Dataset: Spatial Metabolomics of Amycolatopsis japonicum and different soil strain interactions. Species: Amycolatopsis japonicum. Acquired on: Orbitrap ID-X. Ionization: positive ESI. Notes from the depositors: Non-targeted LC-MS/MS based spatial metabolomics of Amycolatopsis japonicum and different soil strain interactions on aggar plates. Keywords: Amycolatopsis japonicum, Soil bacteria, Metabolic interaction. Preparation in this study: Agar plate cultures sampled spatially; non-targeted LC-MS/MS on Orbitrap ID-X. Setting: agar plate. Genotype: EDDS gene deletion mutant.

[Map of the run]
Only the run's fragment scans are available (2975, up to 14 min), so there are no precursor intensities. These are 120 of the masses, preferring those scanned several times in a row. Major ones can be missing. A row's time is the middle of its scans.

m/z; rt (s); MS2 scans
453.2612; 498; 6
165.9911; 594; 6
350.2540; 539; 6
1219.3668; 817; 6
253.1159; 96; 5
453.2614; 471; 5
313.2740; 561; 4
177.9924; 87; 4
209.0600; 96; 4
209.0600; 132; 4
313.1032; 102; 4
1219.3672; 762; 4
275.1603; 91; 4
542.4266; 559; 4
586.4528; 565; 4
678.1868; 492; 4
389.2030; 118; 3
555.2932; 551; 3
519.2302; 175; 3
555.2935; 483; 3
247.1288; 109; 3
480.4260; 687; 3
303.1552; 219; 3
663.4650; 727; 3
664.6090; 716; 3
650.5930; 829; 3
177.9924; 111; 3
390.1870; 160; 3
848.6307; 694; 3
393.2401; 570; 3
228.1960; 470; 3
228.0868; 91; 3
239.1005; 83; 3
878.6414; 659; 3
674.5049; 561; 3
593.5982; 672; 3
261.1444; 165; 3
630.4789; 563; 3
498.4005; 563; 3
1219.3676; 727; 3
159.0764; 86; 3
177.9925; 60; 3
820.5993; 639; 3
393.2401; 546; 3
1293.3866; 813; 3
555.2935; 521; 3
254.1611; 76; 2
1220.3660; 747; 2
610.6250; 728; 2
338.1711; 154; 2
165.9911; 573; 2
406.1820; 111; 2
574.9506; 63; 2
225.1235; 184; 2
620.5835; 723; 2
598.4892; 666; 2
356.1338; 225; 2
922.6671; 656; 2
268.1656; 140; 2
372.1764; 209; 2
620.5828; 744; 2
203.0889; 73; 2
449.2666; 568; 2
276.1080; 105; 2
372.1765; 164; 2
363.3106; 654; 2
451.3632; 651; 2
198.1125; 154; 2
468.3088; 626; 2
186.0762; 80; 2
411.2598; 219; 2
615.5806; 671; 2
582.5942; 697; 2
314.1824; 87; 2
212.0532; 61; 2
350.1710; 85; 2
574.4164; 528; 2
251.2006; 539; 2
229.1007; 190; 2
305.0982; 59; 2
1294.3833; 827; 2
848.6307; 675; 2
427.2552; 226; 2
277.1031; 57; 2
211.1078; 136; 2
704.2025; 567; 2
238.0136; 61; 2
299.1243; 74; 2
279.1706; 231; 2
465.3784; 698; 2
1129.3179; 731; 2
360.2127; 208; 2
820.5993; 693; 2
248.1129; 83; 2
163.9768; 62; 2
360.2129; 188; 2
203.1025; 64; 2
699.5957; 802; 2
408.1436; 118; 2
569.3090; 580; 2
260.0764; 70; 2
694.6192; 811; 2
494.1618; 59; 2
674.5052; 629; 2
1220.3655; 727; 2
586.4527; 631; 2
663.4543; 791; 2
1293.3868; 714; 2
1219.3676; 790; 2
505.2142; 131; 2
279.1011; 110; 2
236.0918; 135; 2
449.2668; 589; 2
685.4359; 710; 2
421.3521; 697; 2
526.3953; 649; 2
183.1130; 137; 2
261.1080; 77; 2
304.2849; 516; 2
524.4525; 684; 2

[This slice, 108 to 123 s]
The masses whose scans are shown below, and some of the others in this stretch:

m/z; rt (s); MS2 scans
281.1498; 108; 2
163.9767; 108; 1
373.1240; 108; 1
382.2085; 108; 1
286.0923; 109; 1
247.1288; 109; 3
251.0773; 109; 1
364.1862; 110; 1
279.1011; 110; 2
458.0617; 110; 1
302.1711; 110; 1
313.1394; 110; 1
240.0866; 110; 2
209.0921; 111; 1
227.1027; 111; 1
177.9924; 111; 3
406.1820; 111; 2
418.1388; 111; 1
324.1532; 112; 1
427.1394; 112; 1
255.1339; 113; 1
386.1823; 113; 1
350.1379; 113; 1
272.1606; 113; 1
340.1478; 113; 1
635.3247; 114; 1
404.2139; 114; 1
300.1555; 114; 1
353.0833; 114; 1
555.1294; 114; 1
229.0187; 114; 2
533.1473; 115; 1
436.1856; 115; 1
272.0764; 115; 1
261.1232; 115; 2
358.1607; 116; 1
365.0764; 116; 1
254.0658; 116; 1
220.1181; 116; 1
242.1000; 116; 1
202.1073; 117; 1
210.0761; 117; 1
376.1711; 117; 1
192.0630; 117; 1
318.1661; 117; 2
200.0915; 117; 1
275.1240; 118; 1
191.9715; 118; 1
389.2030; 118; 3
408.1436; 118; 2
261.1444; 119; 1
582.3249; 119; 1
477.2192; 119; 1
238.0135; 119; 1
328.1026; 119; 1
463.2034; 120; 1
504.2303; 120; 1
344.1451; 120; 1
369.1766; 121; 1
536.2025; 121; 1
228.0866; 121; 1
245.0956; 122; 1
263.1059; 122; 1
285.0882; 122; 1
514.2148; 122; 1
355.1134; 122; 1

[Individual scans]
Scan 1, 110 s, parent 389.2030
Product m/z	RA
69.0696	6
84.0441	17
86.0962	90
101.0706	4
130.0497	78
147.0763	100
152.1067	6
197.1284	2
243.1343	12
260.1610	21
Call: Ion C16H29N4O7+, likely [M+H]+ of C16H28N4O7; structure open. (p = 1.00). Likely class: Carboxylic acids and derivatives.
Ranked candidates for C16H28N4O7 [M+H]+: CC(C)CC(NC(=O)CCC(N)C(=O)O)C(=O)NC(CCC(N)=O)C(=O)O (in silico) 0.15 | not listed 0.85
Peak formulas, by exact mass: 260.1610: C11H22N3O4+ (loss of C5H7NO3) | 243.1343: C11H19N2O4+ (loss of C5H10N2O3) | 152.1067: C9H14NO+ | 147.0763: C5H11N2O3+ | 130.0497: C5H8NO3+ | 86.0962: C5H12N+ | 84.0441: C4H6NO+ | 69.0696: C5H9+

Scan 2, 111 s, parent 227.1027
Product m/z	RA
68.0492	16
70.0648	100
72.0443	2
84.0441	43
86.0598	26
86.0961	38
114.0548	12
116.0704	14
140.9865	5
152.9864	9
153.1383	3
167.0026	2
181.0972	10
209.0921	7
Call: Ion C10H15N2O4+, likely [M+H]+ of C10H14N2O4; structure open. (p = 0.84). Likely class: Carboxylic acids and derivatives.
Peak formulas, by exact mass: 209.0921: C10H13N2O3+ (loss of H2O) | 181.0972: C9H13N2O2+ (loss of CH2O2) | 116.0704: C5H10NO2+ (loss of C5H5NO2) | 114.0548: C5H8NO2+ (loss of C5H7NO2) | 86.0961: C5H12N+ (loss of C5H3NO4) | 86.0598: C4H8NO+ (loss of C6H7NO3) | 84.0441: C4H6NO+ (loss of C6H9NO3) | 70.0648: C4H8N+ (loss of C6H7NO4) | 68.0492: C4H6N+ (loss of C6H9NO4)

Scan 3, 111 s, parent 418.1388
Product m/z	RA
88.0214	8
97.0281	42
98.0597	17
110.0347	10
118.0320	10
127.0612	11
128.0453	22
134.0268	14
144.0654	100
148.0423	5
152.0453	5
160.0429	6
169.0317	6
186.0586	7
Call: Ion C15H24N5O7S+, likely [M+H]+ of C15H23N5O7S; structure open. (p = 0.95).
Ranked candidates for C15H23N5O7S [M+H]+: CC(=O)NC(CCSCC1OC(n2cnc(C(N)=O)c2N)C(O)C1O)C(=O)O (in silico) 0.19 | not listed 0.81
Peak formulas, by exact mass: 186.0586: C8H12NO2S+ | 169.0317: C8H9O2S+ | 160.0429: C6H10NO2S+ | 152.0453: C6H6N3O2+ | 148.0423: C5H10NO2S+ | 144.0654: C6H10NO3+ | 134.0268: C4H8NO2S+ | 128.0453: C4H6N3O2+ | 127.0612: C4H7N4O+ | 118.0320: C4H8NOS+ | 110.0347: C4H4N3O+ | 98.0597: C5H8NO+ | 97.0281: C5H5O2+ | 88.0214: C3H6NS+

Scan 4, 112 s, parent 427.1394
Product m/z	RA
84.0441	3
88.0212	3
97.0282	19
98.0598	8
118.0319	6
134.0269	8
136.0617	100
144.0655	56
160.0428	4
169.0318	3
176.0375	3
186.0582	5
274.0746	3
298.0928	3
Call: Ion C16H23N6O6S+, likely [M+H]+ of C16H22N6O6S; structure open. (p = 0.97). Likely class: 5'-deoxyribonucleosides.
Ranked candidates for C16H22N6O6S [M+H]+: CC(=O)NC(CCSCC1OC(n2cnc3c(N)ncnc32)C(O)C1O)C(=O)O (in silico) 0.21 | not listed 0.79
Peak formulas, by exact mass: 186.0582: C8H12NO2S+ | 160.0428: C6H10NO2S+ | 144.0655: C6H10NO3+ | 136.0617: C5H6N5+ | 134.0269: C4H8NO2S+ | 118.0319: C4H8NOS+ | 98.0598: C5H8NO+ | 97.0282: C5H5O2+

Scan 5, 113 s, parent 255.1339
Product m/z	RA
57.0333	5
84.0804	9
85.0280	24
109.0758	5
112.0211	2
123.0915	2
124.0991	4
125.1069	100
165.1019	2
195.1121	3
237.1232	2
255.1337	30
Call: Ion C12H19N2O4+, likely [M+H]+ of C12H18N2O4; structure open. (p = 0.81).
Peak formulas, by exact mass: 255.1337: C12H19N2O4+ (precursor) | 125.1069: C7H13N2+ (loss of C5H6O4) | 109.0758: C6H9N2+ (loss of C6H10O4) | 85.0280: C4H5O2+ (loss of C8H14N2O2) | 84.0804: C5H10N+ (loss of C7H9NO4) | 57.0333: C3H5O+ (loss of C9H14N2O3)

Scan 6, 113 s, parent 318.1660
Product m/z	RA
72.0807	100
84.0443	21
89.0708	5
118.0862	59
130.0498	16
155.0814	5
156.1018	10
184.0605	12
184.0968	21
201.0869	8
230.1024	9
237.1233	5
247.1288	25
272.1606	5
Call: Composition C13H24N3O6+; not identified further. (p = 1.00). Likely class: Carboxylic acids and derivatives.
Peak formulas, by exact mass: 272.1606: C12H22N3O4+ (loss of CH2O2) | 247.1288: C10H19N2O5+ (loss of C3H5NO) | 237.1233: C12H17N2O3+ | 230.1024: C10H16NO5+ (loss of C3H8N2O) | 201.0869: C8H13N2O4+ (loss of C5H11NO2) | 184.0968: C9H14NO3+ (loss of C4H10N2O3) | 184.0605: C8H10NO4+ (loss of C5H14N2O2) | 156.1018: C8H14NO2+ (loss of C5H10N2O4) | 155.0814: C7H11N2O2+ (loss of C6H13NO4) | 130.0498: C5H8NO3+ (loss of C8H16N2O3) | 118.0862: C5H12NO2+ | 89.0708: C3H9N2O+ | 84.0443: C4H6NO+ | 72.0807: C4H10N+

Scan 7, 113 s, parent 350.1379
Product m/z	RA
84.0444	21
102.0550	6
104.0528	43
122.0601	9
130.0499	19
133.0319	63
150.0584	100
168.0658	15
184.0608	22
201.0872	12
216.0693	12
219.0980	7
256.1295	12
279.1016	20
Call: Ion C13H24N3O6S+, likely [M+H]+ of C13H23N3O6S; structure open. (p = 1.00). Likely class: Carboxylic acids and derivatives.
Ranked candidates for C13H23N3O6S [M+H]+: CSCCC(NC(=O)CCC(NC(=O)C(C)N)C(=O)O)C(=O)O (in silico) 0.22 | not listed 0.78
Peak formulas, by exact mass: 256.1295: C11H18N3O4+ (loss of C2H6O2S) | 219.0980: C8H15N2O5+ (loss of C5H9NOS) | 216.0693: C9H14NO3S+ (loss of C4H10N2O3) | 201.0872: C8H13N2O4+ (loss of C5H11NO2S) | 184.0608: C8H10NO4+ (loss of C5H14N2O2S) | 168.0658: C8H10NO3+ (loss of C5H14N2O3S) | 150.0584: C5H12NO2S+ | 133.0319: C5H9O2S+ | 130.0499: C5H8NO3+ | 122.0601: C7H8NO+ | 104.0528: C4H10NS+ | 102.0550: C4H8NO2+ | 84.0444: C4H6NO+

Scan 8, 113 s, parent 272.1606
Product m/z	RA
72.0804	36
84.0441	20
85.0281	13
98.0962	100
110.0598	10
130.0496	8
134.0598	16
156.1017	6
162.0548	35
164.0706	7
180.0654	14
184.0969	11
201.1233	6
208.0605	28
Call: Comes out with scan 5, and the two masses fit one molecule, C12H18N2O4, as [M+H]+ there and [M+NH4]+ here. That would make the ion C12H22N3O4+.
Peak formulas, by exact mass: 201.1233: C9H17N2O3+ (loss of C3H5NO) | 184.0969: C9H14NO3+ (loss of C3H8N2O) | 180.0654: C9H10NO3+ | 164.0706: C9H10NO2+ | 162.0548: C9H8NO2+ | 156.1017: C8H14NO2+ (loss of C4H8N2O2) | 134.0598: C8H8NO+ | 130.0496: C5H8NO3+ (loss of C7H14N2O) | 110.0598: C6H8NO+ (loss of C6H14N2O3) | 98.0962: C6H12N+ (loss of C6H10N2O4) | 85.0281: C4H5O2+ (loss of C8H17N3O2) | 84.0441: C4H6NO+ (loss of C8H16N2O3) | 72.0804: C4H10N+

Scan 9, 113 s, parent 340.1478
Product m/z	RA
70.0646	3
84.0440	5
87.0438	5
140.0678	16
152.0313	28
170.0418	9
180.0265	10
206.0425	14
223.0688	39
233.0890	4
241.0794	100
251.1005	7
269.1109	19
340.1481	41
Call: Ion C13H23N3NaO6+, likely [M+Na]+ of C13H23N3O6; structure open. (p = 0.99).
Peak formulas, by exact mass: 340.1481: C13H23N3NaO6+ (precursor) | 269.1109: C10H18N2NaO5+ (loss of C3H5NO) | 251.1005: C10H16N2NaO4+ (loss of C3H7NO2) | 241.0794: C8H14N2NaO5+ (loss of C5H9NO) | 223.0688: C8H12N2NaO4+ (loss of C5H11NO2) | 206.0425: C8H9NNaO4+ (loss of C5H14N2O2) | 180.0265: C6H7NNaO4+ (loss of C7H16N2O2) | 170.0418: C5H9NNaO4+ (loss of C8H14N2O2) | 152.0313: C5H7NNaO3+ (loss of C8H16N2O3) | 140.0678: C5H11NNaO2+ | 87.0438: C4H7O2+ | 84.0440: C4H6NO+

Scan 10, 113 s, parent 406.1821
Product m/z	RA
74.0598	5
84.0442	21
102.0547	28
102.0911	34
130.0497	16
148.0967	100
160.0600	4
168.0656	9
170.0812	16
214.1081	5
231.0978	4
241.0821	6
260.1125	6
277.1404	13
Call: Ion C16H28N3O9+, likely [M+H]+ of C16H27N3O9; structure open. (p = 0.98).
Peak formulas, by exact mass: 260.1125: C11H18NO6+ (loss of C5H10N2O3) | 241.0821: C10H13N2O5+ (loss of C6H15NO4) | 231.0978: C9H15N2O5+ (loss of C7H13NO4) | 214.1081: C10H16NO4+ (loss of C6H12N2O5) | 170.0812: C8H12NO3+ | 168.0656: C8H10NO3+ | 160.0600: C6H10NO4+ | 148.0967: C6H14NO3+ | 130.0497: C5H8NO3+ | 102.0911: C5H12NO+ | 102.0547: C4H8NO2+ | 84.0442: C4H6NO+ | 74.0598: C3H8NO+

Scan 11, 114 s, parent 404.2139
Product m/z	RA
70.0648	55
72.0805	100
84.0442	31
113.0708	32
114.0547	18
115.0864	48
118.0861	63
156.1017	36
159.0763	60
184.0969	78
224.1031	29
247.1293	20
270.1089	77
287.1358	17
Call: Ion C16H30N5O7+, likely [M+H]+ of C16H29N5O7; structure open. (p = 0.99). Likely class: Carboxylic acids and derivatives.
Peak formulas, by exact mass: 287.1358: C13H21NO6+• | 270.1089: C11H16N3O5+ (loss of C5H14N2O2) | 247.1293: C10H19N2O5+ (loss of C6H11N3O2) | 224.1031: C10H14N3O3+ (loss of C6H16N2O4) | 184.0969: C9H14NO3+ | 159.0763: C6H11N2O3+ | 156.1017: C8H14NO2+ | 118.0861: C5H12NO2+ | 115.0864: C5H11N2O+ | 114.0547: C5H8NO2+ | 113.0708: C5H9N2O+ | 84.0442: C4H6NO+ | 72.0805: C4H10N+ | 70.0648: C4H8N+

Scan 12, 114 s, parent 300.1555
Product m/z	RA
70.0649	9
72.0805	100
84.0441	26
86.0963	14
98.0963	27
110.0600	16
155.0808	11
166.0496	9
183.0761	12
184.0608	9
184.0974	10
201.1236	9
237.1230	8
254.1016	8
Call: Composition C13H22N3O5+; not identified further. Another ion of the same compound would help confirm this. (p = 0.93).
Peak formulas, by exact mass: 254.1016: C12H16NO5+ (loss of CH6N2) | 237.1230: C12H17N2O3+ (loss of CH5NO2) | 201.1236: C9H17N2O3+ (loss of C4H5NO2) | 184.0974: C9H14NO3+ (loss of C4H8N2O2) | 184.0608: C8H10NO4+ (loss of C5H12N2O) | 183.0761: C8H11N2O3+ (loss of C5H11NO2) | 166.0496: C8H8NO3+ (loss of C5H14N2O2) | 155.0808: C7H11N2O2+ (loss of C6H11NO3) | 110.0600: C6H8NO+ (loss of C7H14N2O4) | 98.0963: C6H12N+ | 86.0963: C5H12N+ | 84.0441: C4H6NO+ | 72.0805: C4H10N+ | 70.0649: C4H8N+

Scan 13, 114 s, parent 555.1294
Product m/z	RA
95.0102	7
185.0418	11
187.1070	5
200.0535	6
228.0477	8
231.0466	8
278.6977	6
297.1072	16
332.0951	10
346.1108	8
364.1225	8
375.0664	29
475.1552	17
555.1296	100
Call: Ion C18H32N2NaO12S2+, likely [M+Na]+ of C18H32N2O12S2; structure open. (p = 0.83). Likely class: Organooxygen compounds. Another ion of the same compound would help confirm this.
Peak formulas, by exact mass: 555.1296: C18H32N2NaO12S2+ (precursor) | 375.0664: C8H20N2NaO11S+ (loss of C10H12OS) | 187.1070: C8H15N2O3+ | 95.0102: C3H4NaO2+

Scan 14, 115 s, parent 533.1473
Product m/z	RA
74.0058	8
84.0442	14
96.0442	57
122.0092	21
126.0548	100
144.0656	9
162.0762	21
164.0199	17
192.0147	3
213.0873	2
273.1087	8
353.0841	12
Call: Elutes with scan 13, and the two masses fit one molecule, C18H32N2O12S2, as [M+Na]+ there and [M+H]+ here. That would make the ion C18H33N2O12S2+.
Ranked candidates for C18H32N2O12S2 [M+H]+: CSSCC(NC(C)=O)C(=O)NC1C(OC2C(O)C(O)C(O)C(O)C2O)OC(CO)C(O)C1O (in silico) 0.19 | not listed 0.81
Peak formulas, by exact mass: 353.0841: C12H21N2O6S2+ (loss of C6H12O6) | 164.0199: C5H10NOS2+ | 162.0762: C6H12NO4+ | 144.0656: C6H10NO3+ | 126.0548: C6H8NO2+ | 96.0442: C5H6NO+ | 84.0442: C4H6NO+ | 74.0058: C2H4NS+

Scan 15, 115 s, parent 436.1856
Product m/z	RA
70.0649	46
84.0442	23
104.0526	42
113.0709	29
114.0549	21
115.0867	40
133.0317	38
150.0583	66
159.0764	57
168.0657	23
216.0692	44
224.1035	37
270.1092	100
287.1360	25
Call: Ion C16H30N5O7S+, likely [M+H]+ of C16H29N5O7S; structure open. (p = 1.00). Likely class: Carboxylic acids and derivatives.
Ranked candidates for C16H29N5O7S [M+H]+: CSCCC(NC(=O)CCC(N)C(=O)NC(CCCNC(N)=O)C(=O)O)C(=O)O (in silico) 0.19 | not listed 0.81
Peak formulas, by exact mass: 287.1360: C13H21NO6+• | 270.1092: C13H18O6+• | 224.1035: C10H14N3O3+ | 216.0692: C9H14NO3S+ | 168.0657: C8H10NO3+ | 159.0764: C6H11N2O3+ | 150.0583: C5H12NO2S+ | 133.0317: C5H9O2S+ | 115.0867: C5H11N2O+ | 114.0549: C5H8NO2+ | 113.0709: C5H9N2O+ | 104.0526: C4H10NS+ | 84.0442: C4H6NO+ | 70.0649: C4H8N+

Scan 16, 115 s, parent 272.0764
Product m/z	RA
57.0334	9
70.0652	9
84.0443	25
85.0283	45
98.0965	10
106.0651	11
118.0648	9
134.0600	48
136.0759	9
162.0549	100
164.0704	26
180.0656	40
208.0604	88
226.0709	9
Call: Ion C11H14NO7+, likely [M+H]+ of C11H13NO7; structure open. (p = 0.85).
Peak formulas, by exact mass: 226.0709: C10H12NO5+ (loss of CH2O2) | 208.0604: C10H10NO4+ (loss of CH2O2 + H2O) | 180.0656: C9H10NO3+ (loss of C2H4O4) | 164.0704: C9H10NO2+ (loss of C2H4O5) | 162.0549: C9H8NO2+ (loss of C2H6O5) | 136.0759: C8H10NO+ (loss of C3H4O6) | 134.0600: C8H8NO+ (loss of C3H6O6) | 118.0648: C8H8N+ (loss of C3H6O7) | 106.0651: C7H8N+ (loss of C4H6O7) | 85.0283: C4H5O2+ (loss of C7H9NO5) | 84.0443: C4H6NO+ (loss of C7H8O6) | 70.0652: C4H8N+ | 57.0334: C3H5O+

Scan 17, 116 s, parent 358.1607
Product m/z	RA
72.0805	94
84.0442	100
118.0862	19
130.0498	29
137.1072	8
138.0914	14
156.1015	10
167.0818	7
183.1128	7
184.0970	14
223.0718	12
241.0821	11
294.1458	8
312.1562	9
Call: Composition C15H24N3O7+; not identified further. (p = 0.99). Likely class: Carboxylic acids and derivatives.
Peak formulas, by exact mass: 241.0821: C10H13N2O5+ (loss of C5H11NO2) | 223.0718: C10H11N2O4+ (loss of C5H13NO3) | 184.0970: C9H14NO3+ (loss of C6H10N2O4) | 183.1128: C9H15N2O2+ (loss of C6H9NO5) | 167.0818: C8H11N2O2+ (loss of C7H13NO5) | 156.1015: C8H14NO2+ | 138.0914: C8H12NO+ | 137.1072: C8H13N2+ | 130.0498: C5H8NO3+ | 118.0862: C5H12NO2+ | 84.0442: C4H6NO+ | 72.0805: C4H10N+

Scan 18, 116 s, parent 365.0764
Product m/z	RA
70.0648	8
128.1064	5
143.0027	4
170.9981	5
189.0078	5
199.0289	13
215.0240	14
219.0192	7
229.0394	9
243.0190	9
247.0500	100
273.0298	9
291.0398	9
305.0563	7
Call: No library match. Formula candidates: C11H17N4O8S+, score 0.15. By mass alone: 128.1064 C7H14NO+, 70.0648 C4H8N+.

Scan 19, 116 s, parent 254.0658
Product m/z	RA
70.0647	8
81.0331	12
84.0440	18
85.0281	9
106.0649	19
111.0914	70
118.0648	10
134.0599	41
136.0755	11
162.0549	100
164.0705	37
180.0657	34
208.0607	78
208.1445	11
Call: Comes out with scan 16, and the two masses fit one molecule, C11H13NO7, as [M+H]+ there and [M+H-H2O]+ here. The ion is then C11H12NO6+.
Peak formulas, by exact mass: 208.0607: C10H10NO4+ (loss of CH2O2) | 180.0657: C9H10NO3+ (loss of C2H2O3) | 164.0705: C9H10NO2+ (loss of C2H2O4) | 162.0549: C9H8NO2+ (loss of C2H4O4) | 136.0755: C8H10NO+ (loss of C3H2O5) | 134.0599: C8H8NO+ (loss of C3H4O5) | 118.0648: C8H8N+ (loss of C3H4O6) | 106.0649: C7H8N+ (loss of C4H4O6) | 85.0281: C4H5O2+ (loss of C7H7NO4) | 84.0440: C4H6NO+ (loss of C7H6O5) | 81.0331: C5H5O+ (loss of C6H7NO5) | 70.0647: C4H8N+ (loss of C7H4O6)

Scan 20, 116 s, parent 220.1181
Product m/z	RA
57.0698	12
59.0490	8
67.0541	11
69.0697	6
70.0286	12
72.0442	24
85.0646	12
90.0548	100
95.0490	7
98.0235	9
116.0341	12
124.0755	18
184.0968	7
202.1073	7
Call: Level 2: pantothenic acid | C9H17NO5 | [M+H]+ | CC(C)(CO)C(O)C(=O)NCCC(=O)O.
Peak formulas, by exact mass: 202.1073: C9H16NO4+ (loss of H2O) | 184.0968: C9H14NO3+ (loss of 2 H2O) | 124.0755: C7H10NO+ | 116.0341: C4H6NO3+ (loss of C5H12O2) | 98.0235: C4H4NO2+ | 95.0490: C6H7O+ | 90.0548: C3H8NO2+ (loss of C6H10O3) | 85.0646: C5H9O+ (loss of C4H9NO4) | 72.0442: C3H6NO+ (loss of C6H12O4) | 70.0286: C3H4NO+ (loss of C6H14O4) | 69.0697: C5H9+ (loss of C4H9NO5) | 67.0541: C5H7+ (loss of C4H11NO5) | 59.0490: C3H7O+ (loss of C6H11NO4) | 57.0698: C4H9+ (loss of C5H9NO5)

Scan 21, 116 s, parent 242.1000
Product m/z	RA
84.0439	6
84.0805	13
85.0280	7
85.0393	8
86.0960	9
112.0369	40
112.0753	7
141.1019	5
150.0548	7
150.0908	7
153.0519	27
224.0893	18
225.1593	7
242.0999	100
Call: Comes out with scan 20, and together they fit one molecule, C9H17NO5, as [M+H]+ there and [M+Na]+ here. Likely pantothenic acid, CC(C)(CO)C(O)C(=O)NCCC(=O)O (C9H17NO5, [M+Na]+). (p = 0.74). Likely class: Organooxygen compounds.
Ranked candidates for C9H17NO5 [M+Na]+: pantothenic acid, CC(C)(CO)C(O)C(=O)NCCC(=O)O 0.74 | 3-[(2,4-dihydroxy-4-methylpentanoyl)amino]propanoic acid, CC(C)(O)CC(O)C(=O)NCCC(=O)O 0.06 | CC(C)(CO)C(O)C(=O)OCCC(N)=O 0.05 | not listed 0.15
Peak formulas, by exact mass: 242.0999: C9H17NNaO5+ (precursor) | 224.0893: C9H15NNaO4+ (loss of H2O) | 153.0519: C6H10NaO3+ (loss of C3H7NO2) | 150.0908: C9H12NO+ | 150.0548: C8H8NO2+ | 112.0753: C6H10NO+ (loss of C3H7NaO4) | 112.0369: C3H7NNaO2+ (loss of C6H10O3) | 86.0960: C5H12N+ (loss of C4H5NaO5) | 85.0280: C4H5O2+ (loss of C5H12NNaO3) | 84.0805: C5H10N+ (loss of C4H7NaO5) | 84.0439: C4H6NO+ (loss of C5H11NaO4)

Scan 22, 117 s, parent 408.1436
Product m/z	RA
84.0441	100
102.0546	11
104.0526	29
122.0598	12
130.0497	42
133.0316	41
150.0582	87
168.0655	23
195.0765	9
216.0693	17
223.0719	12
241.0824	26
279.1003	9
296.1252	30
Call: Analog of gamma-Glutamylmethionine (CSCCC(N=C(O)CCC(N)C(=O)O)C(=O)O); mass difference +129.0426, +C5H7NO3. So [M+H]+ of C15H25N3O8S. The link is tentative.
Peak formulas, by exact mass: 279.1003: C10H19N2O5S+ (loss of C5H7NO3) | 216.0693: C9H14NO3S+ (loss of C6H12N2O5) | 168.0655: C8H10NO3+ | 150.0582: C5H12NO2S+ | 133.0316: C5H9O2S+ | 130.0497: C5H8NO3+ | 122.0598: C7H8NO+ | 104.0526: C4H10NS+ | 102.0546: C4H8NO2+ | 84.0441: C4H6NO+

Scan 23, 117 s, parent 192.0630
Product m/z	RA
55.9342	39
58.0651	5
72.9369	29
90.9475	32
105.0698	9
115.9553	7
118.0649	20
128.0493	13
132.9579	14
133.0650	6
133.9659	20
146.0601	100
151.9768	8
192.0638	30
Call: Ion C10H10NO3+, likely [M+H]+ of C10H9NO3; structure open.

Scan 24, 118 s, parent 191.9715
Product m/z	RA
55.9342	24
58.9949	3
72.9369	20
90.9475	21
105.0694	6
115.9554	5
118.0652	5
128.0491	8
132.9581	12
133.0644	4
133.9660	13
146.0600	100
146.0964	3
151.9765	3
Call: Likely inorganic or metal-containing ion. (p = 0.80)

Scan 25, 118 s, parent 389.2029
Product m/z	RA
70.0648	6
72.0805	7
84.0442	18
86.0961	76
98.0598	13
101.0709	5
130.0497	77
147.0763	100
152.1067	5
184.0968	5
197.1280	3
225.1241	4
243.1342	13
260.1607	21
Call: Ion C16H29N4O7+, likely [M+H]+ of C16H28N4O7; structure open. (p = 0.98). Likely class: Carboxylic acids and derivatives.
Ranked candidates for C16H28N4O7 [M+H]+: CC(C)CC(NC(=O)CCC(N)C(=O)O)C(=O)NC(CCC(N)=O)C(=O)O (in silico) 0.15 | not listed 0.85
Peak formulas, by exact mass: 260.1607: C11H22N3O4+ (loss of C5H7NO3) | 243.1342: C11H19N2O4+ (loss of C5H10N2O3) | 225.1241: C11H17N2O3+ (loss of C5H12N2O4) | 184.0968: C9H14NO3+ | 152.1067: C9H14NO+ | 147.0763: C5H11N2O3+ | 130.0497: C5H8NO3+ | 101.0709: C4H9N2O+ | 98.0598: C5H8NO+ | 86.0961: C5H12N+ | 84.0442: C4H6NO+ | 72.0805: C4H10N+ | 70.0648: C4H8N+

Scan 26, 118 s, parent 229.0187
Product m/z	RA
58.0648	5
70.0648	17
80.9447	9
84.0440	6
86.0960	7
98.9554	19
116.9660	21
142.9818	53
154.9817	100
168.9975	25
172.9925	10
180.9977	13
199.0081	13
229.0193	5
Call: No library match. No confident formula. Mass differences fit CH2O to 199.0081, C2H4O2 to 168.9975.

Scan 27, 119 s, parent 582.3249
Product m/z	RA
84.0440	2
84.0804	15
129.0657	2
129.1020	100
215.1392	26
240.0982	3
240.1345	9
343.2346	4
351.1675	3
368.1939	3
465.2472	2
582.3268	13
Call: Ion C26H44N7O8+, likely [M+H]+ of C26H43N7O8; structure open. (p = 0.98). Likely class: Polypeptides.
Peak formulas, by exact mass: 582.3268: C26H44N7O8+ (precursor) | 240.1345: C11H18N3O3+ | 215.1392: C10H19N2O3+ | 129.1020: C6H13N2O+ | 84.0804: C5H10N+

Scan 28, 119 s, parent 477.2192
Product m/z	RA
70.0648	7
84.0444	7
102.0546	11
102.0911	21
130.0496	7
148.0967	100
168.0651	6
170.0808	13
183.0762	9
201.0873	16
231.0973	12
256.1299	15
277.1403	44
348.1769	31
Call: Ion C19H33N4O10+, likely [M+H]+ of C19H32N4O10; structure open. (p = 0.87). Likely class: Polypeptides. This scan alone may not settle the call.
Peak formulas, by exact mass: 348.1769: C14H26N3O7+ (loss of C5H7NO3) | 256.1299: C13H20O5+• | 231.0973: C9H15N2O5+ | 201.0873: C8H13N2O4+ | 183.0762: C8H11N2O3+ | 170.0808: C8H12NO3+ | 168.0651: C8H10NO3+ | 148.0967: C6H14NO3+ | 130.0496: C5H8NO3+ | 102.0911: C5H12NO+ | 102.0546: C4H8NO2+ | 84.0444: C4H6NO+ | 70.0648: C4H8N+

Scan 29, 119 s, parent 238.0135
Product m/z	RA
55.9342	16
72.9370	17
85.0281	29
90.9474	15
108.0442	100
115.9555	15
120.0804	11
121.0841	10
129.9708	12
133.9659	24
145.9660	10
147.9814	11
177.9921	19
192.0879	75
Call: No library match. No confident formula. Mass differences fit C2H4O2 to 177.9921. By mass alone: 85.0281 C4H5O2+.

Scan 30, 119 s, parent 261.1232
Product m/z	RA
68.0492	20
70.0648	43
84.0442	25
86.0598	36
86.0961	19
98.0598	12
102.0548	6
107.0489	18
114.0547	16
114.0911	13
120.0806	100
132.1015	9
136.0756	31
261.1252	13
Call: Ion C14H17N2O3+, likely [M+H]+ of C14H16N2O3; structure open. (p = 0.85).
Ranked candidates for C14H16N2O3 [M+H]+: cyclo(Phe-4-Hyp), O=C1C(Cc2ccccc2)N=C(O)C2CC(O)CN12 0.28 | cyclo(tyrosyl-prolyl), O=C1NC(Cc2ccc(O)cc2)C(=O)N2CCCC12 0.25 | cyclo(-L-Phe-D-6-Hyp), O=C1C(Cc2ccccc2)N=C(O)C2(O)CCCN12 0.12 | not listed 0.35
Peak formulas, by exact mass: 261.1252: C14H17N2O3+ (precursor) | 136.0756: C8H10NO+ (loss of C6H7NO2) | 120.0806: C8H10N+ (loss of C6H7NO3) | 114.0911: C6H12NO+ (loss of C8H5NO2) | 114.0547: C5H8NO2+ (loss of C9H9NO) | 107.0489: C7H7O+ (loss of C7H10N2O2) | 102.0548: C4H8NO2+ (loss of C10H9NO) | 98.0598: C5H8NO+ (loss of C9H9NO2) | 86.0961: C5H12N+ (loss of C9H5NO3) | 86.0598: C4H8NO+ (loss of C10H9NO2) | 84.0442: C4H6NO+ (loss of C10H11NO2) | 70.0648: C4H8N+ (loss of C10H9NO3) | 68.0492: C4H6N+ (loss of C10H11NO3)

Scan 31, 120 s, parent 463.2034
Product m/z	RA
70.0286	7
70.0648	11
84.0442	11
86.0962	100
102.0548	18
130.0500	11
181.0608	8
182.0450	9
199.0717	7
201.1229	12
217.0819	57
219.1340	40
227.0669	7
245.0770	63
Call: Ion C18H31N4O10+, likely [M+H]+ of C18H30N4O10; structure open. (p = 0.98).
Ranked candidates for C18H30N4O10 [M+H]+: CC(C)CC(NC(=O)C(CCC(=O)O)NC(=O)C(N)CC(=O)O)C(=O)NC(CO)C(=O)O (in silico) 0.06 | CCC(C)C(NC(=O)C(CCC(=O)O)NC(=O)C(N)CC(=O)O)C(=O)NC(CO)C(=O)O (in silico) 0.04 | not listed 0.90
Peak formulas, by exact mass: 245.0770: C9H13N2O6+ | 227.0669: C9H11N2O5+ | 219.1340: C9H19N2O4+ | 217.0819: C8H13N2O5+ | 201.1229: C9H17N2O3+ | 199.0717: C8H11N2O4+ | 182.0450: C8H8NO4+ | 181.0608: C8H9N2O3+ | 130.0500: C5H8NO3+ | 102.0548: C4H8NO2+ | 86.0962: C5H12N+ | 84.0442: C4H6NO+ | 70.0648: C4H8N+ | 70.0286: C3H4NO+

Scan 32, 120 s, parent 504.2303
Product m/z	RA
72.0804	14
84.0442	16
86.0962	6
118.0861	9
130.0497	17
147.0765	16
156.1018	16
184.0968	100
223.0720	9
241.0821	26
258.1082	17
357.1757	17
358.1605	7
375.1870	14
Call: Composition C20H34N5O10+; not identified further. Another ion of the same compound would help confirm this. (p = 0.96).
Peak formulas, by exact mass: 375.1870: C15H27N4O7+ (loss of C5H7NO3) | 358.1605: C15H24N3O7+ (loss of C5H10N2O3) | 258.1082: C10H16N3O5+ | 241.0821: C10H13N2O5+ | 223.0720: C10H11N2O4+ | 184.0968: C9H14NO3+ | 156.1018: C8H14NO2+ | 147.0765: C5H11N2O3+ | 130.0497: C5H8NO3+ | 118.0861: C5H12NO2+ | 86.0962: C5H12N+ | 84.0442: C4H6NO+ | 72.0804: C4H10N+

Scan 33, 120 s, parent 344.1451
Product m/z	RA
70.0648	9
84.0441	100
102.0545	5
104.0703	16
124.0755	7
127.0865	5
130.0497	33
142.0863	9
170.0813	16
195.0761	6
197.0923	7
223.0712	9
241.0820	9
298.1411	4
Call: Composition C14H22N3O7+; not identified further. (p = 1.00). Likely class: Carboxylic acids and derivatives.
Peak formulas, by exact mass: 241.0820: C10H13N2O5+ (loss of C4H9NO2) | 223.0712: C10H11N2O4+ (loss of C4H11NO3) | 197.0923: C9H13N2O3+ (loss of C5H9NO4) | 195.0761: C9H11N2O3+ (loss of C5H11NO4) | 170.0813: C8H12NO3+ (loss of C6H10N2O4) | 142.0863: C7H12NO2+ | 130.0497: C5H8NO3+ | 127.0865: C6H11N2O+ | 124.0755: C7H10NO+ | 104.0703: C4H10NO2+ | 102.0545: C4H8NO2+ | 84.0441: C4H6NO+ | 70.0648: C4H8N+

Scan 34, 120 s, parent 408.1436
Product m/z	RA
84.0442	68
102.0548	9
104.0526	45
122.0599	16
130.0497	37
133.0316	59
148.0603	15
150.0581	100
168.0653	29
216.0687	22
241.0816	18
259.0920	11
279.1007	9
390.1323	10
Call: Ion C15H26N3O8S+, likely [M+H]+ of C15H25N3O8S; structure open. (p = 1.00). Likely class: Carboxylic acids and derivatives.
Ranked candidates for C15H25N3O8S [M+H]+: gamma-Glutamyl-gamma-glutamyl-methionine, CSCCC(NC(=O)CCC(NC(=O)CCC(N)C(=O)O)C(=O)O)C(=O)O 0.23 | CSCCC(NC(=O)CCC(N)C(=O)NC(CCC(=O)O)C(=O)O)C(=O)O (in silico) 0.03 | not listed 0.74
Peak formulas, by exact mass: 390.1323: C15H24N3O7S+ (loss of H2O) | 279.1007: C10H19N2O5S+ (loss of C5H7NO3) | 259.0920: C10H15N2O6+ (loss of C5H11NO2S) | 241.0816: C10H13N2O5+ (loss of C5H13NO3S) | 216.0687: C9H14NO3S+ (loss of C6H12N2O5) | 168.0653: C8H10NO3+ | 150.0581: C5H12NO2S+ | 148.0603: C5H10NO4+ | 133.0316: C5H9O2S+ | 130.0497: C5H8NO3+ | 122.0599: C7H8NO+ | 104.0526: C4H10NS+ | 102.0548: C4H8NO2+ | 84.0442: C4H6NO+

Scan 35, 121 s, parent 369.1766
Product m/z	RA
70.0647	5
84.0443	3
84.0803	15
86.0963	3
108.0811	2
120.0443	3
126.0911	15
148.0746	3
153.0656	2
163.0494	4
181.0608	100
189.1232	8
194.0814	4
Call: Tentative composition C16H25N4O6+. Another ion of the same compound would help confirm this. (p = 0.88).
Peak formulas, by exact mass: 189.1232: C8H17N2O3+ (loss of C8H8N2O3) | 181.0608: C8H9N2O3+ (loss of C8H16N2O3) | 126.0911: C7H12NO+ | 84.0803: C5H10N+ | 70.0647: C4H8N+

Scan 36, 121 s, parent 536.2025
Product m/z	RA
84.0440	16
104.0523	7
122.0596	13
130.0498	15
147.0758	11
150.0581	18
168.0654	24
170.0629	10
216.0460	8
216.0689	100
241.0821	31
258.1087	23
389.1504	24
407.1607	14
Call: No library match. No confident formula. By mass alone: 168.0654 C8H10NO3+, 147.0758 C5H11N2O3+, 130.0498 C5H8NO3+, 122.0596 C7H8NO+, 84.0440 C4H6NO+. Often a marker: 84.0440 (glutamate or glutamine fragment); isomers are possible.

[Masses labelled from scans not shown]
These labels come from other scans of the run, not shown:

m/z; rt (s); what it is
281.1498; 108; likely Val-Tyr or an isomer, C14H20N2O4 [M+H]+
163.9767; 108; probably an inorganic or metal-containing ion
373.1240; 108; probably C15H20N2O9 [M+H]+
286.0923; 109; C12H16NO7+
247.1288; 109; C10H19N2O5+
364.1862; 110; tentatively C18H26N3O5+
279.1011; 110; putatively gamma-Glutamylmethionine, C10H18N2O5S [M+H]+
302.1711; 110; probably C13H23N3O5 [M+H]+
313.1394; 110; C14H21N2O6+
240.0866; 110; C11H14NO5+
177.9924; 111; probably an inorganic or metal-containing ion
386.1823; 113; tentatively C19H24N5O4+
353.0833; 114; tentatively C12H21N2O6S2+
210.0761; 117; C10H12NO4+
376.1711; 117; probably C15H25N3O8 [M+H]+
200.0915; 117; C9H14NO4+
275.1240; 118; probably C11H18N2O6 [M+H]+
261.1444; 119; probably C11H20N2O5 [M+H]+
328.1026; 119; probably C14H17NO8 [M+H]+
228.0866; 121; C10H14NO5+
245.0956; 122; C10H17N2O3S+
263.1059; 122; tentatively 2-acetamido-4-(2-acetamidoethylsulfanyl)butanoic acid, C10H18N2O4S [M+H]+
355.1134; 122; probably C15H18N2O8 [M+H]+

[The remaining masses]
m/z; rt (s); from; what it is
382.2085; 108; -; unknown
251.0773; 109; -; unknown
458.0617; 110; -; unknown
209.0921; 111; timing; probably [M+H-H2O]+ of the molecule that gives 227.1027 (C10H14N2O4)
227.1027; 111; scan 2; probably C10H14N2O4 [M+H]+
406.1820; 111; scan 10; probably C16H27N3O9 [M+H]+
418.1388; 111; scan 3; probably C15H23N5O7S [M+H]+
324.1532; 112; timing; probably [M+Na]+ of the molecule that gives 302.1711 (C13H23N3O5)
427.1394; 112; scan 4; probably C16H22N6O6S [M+H]+
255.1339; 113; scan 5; probably C12H18N2O4 [M+H]+
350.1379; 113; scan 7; probably C13H23N3O6S [M+H]+
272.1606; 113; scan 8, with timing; probably [M+NH4]+ of the molecule that gives 255.1339 (C12H18N2O4)
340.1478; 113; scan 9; probably C13H23N3O6 [M+Na]+
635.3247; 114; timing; probably [2M+H]+ of the molecule that gives 340.1478 (C13H23N3O6)
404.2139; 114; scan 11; probably C16H29N5O7 [M+H]+
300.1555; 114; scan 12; probably C13H22N3O5+
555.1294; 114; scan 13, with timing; probably [M+Na]+ of the molecule that gives 533.1473 (C18H32N2O12S2)
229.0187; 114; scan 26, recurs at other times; unknown (perhaps background, or a peak's tail)
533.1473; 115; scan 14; probably C18H32N2O12S2 [M+H]+
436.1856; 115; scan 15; probably C16H29N5O7S [M+H]+
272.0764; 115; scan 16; probably C11H13NO7 [M+H]+
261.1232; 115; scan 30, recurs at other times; probably C14H16N2O3 [M+H]+ (perhaps background, or a peak's tail)
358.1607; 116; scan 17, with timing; probably [M+H-H2O]+ of the molecule that gives 376.1711 (C15H25N3O8)
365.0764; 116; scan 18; unknown
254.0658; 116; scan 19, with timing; probably [M+H-H2O]+ of the molecule that gives 272.0764 (C11H13NO7)
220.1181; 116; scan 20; putatively pantothenic acid, C9H17NO5 [M+H]+
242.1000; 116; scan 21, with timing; probably [M+Na]+ of the molecule that gives 220.1181 (putatively pantothenic acid)
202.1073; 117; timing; probably [M+H-H2O]+ of the molecule that gives 220.1181 (putatively pantothenic acid)
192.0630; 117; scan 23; probably C10H9NO3 [M+H]+
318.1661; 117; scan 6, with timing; probably [M+H]+ of the molecule that gives 340.1478 (C13H23N3O6)
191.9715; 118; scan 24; probably an inorganic or metal-containing ion
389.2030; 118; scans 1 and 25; probably C16H28N4O7 [M+H]+
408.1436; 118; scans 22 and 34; probably C15H25N3O8S [M+H]+
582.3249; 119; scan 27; probably C26H43N7O8 [M+H]+
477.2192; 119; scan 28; probably C19H32N4O10 [M+H]+
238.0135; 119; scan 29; unknown
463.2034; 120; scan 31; probably C18H30N4O10 [M+H]+
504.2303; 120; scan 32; probably C20H34N5O10+
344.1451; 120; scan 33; C14H22N3O7+
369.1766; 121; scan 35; tentatively C16H25N4O6+
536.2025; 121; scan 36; unknown
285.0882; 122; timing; probably [M+Na]+ of the molecule that gives 263.1059 (C10H18N2O4S)
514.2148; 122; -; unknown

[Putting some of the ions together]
- At 110 s, 2 masses probably come from one molecule, C13H23N3O5: 302.1711 [M+H]+ and 324.1532 [M+Na]+.
- At 111 s, 2 masses probably come from one molecule, C10H14N2O4: 227.1027 [M+H]+ and 209.0921 [M+H-H2O]+.
- At 113 s, 2 masses probably come from one molecule, C12H18N2O4: 255.1339 [M+H]+ and 272.1606 [M+NH4]+.
- At 113 s, 3 masses probably come from one molecule, C13H23N3O6: 340.1478 [M+Na]+, 318.1661 [M+H]+ and 635.3247 [2M+H]+.
- At 115 s, 2 masses probably come from one molecule, C18H32N2O12S2: 533.1473 [M+H]+ and 555.1294 [M+Na]+.
- At 115 s, 2 masses probably come from one molecule, C11H13NO7: 272.0764 [M+H]+ and 254.0658 [M+H-H2O]+.
- At 116 s, 3 masses probably come from one molecule, putatively pantothenic acid (C9H17NO5): 220.1181 [M+H]+, 242.1000 [M+Na]+ and 202.1073 [M+H-H2O]+.
- At 117 s, 2 masses probably come from one molecule, C15H25N3O8: 376.1711 [M+H]+ and 358.1607 [M+H-H2O]+.
- At 122 s, 2 masses probably come from one molecule, tentatively 2-acetamido-4-(2-acetamidoethylsulfanyl)butanoic acid (C10H18N2O4S): 263.1059 [M+H]+ and 285.0882 [M+Na]+.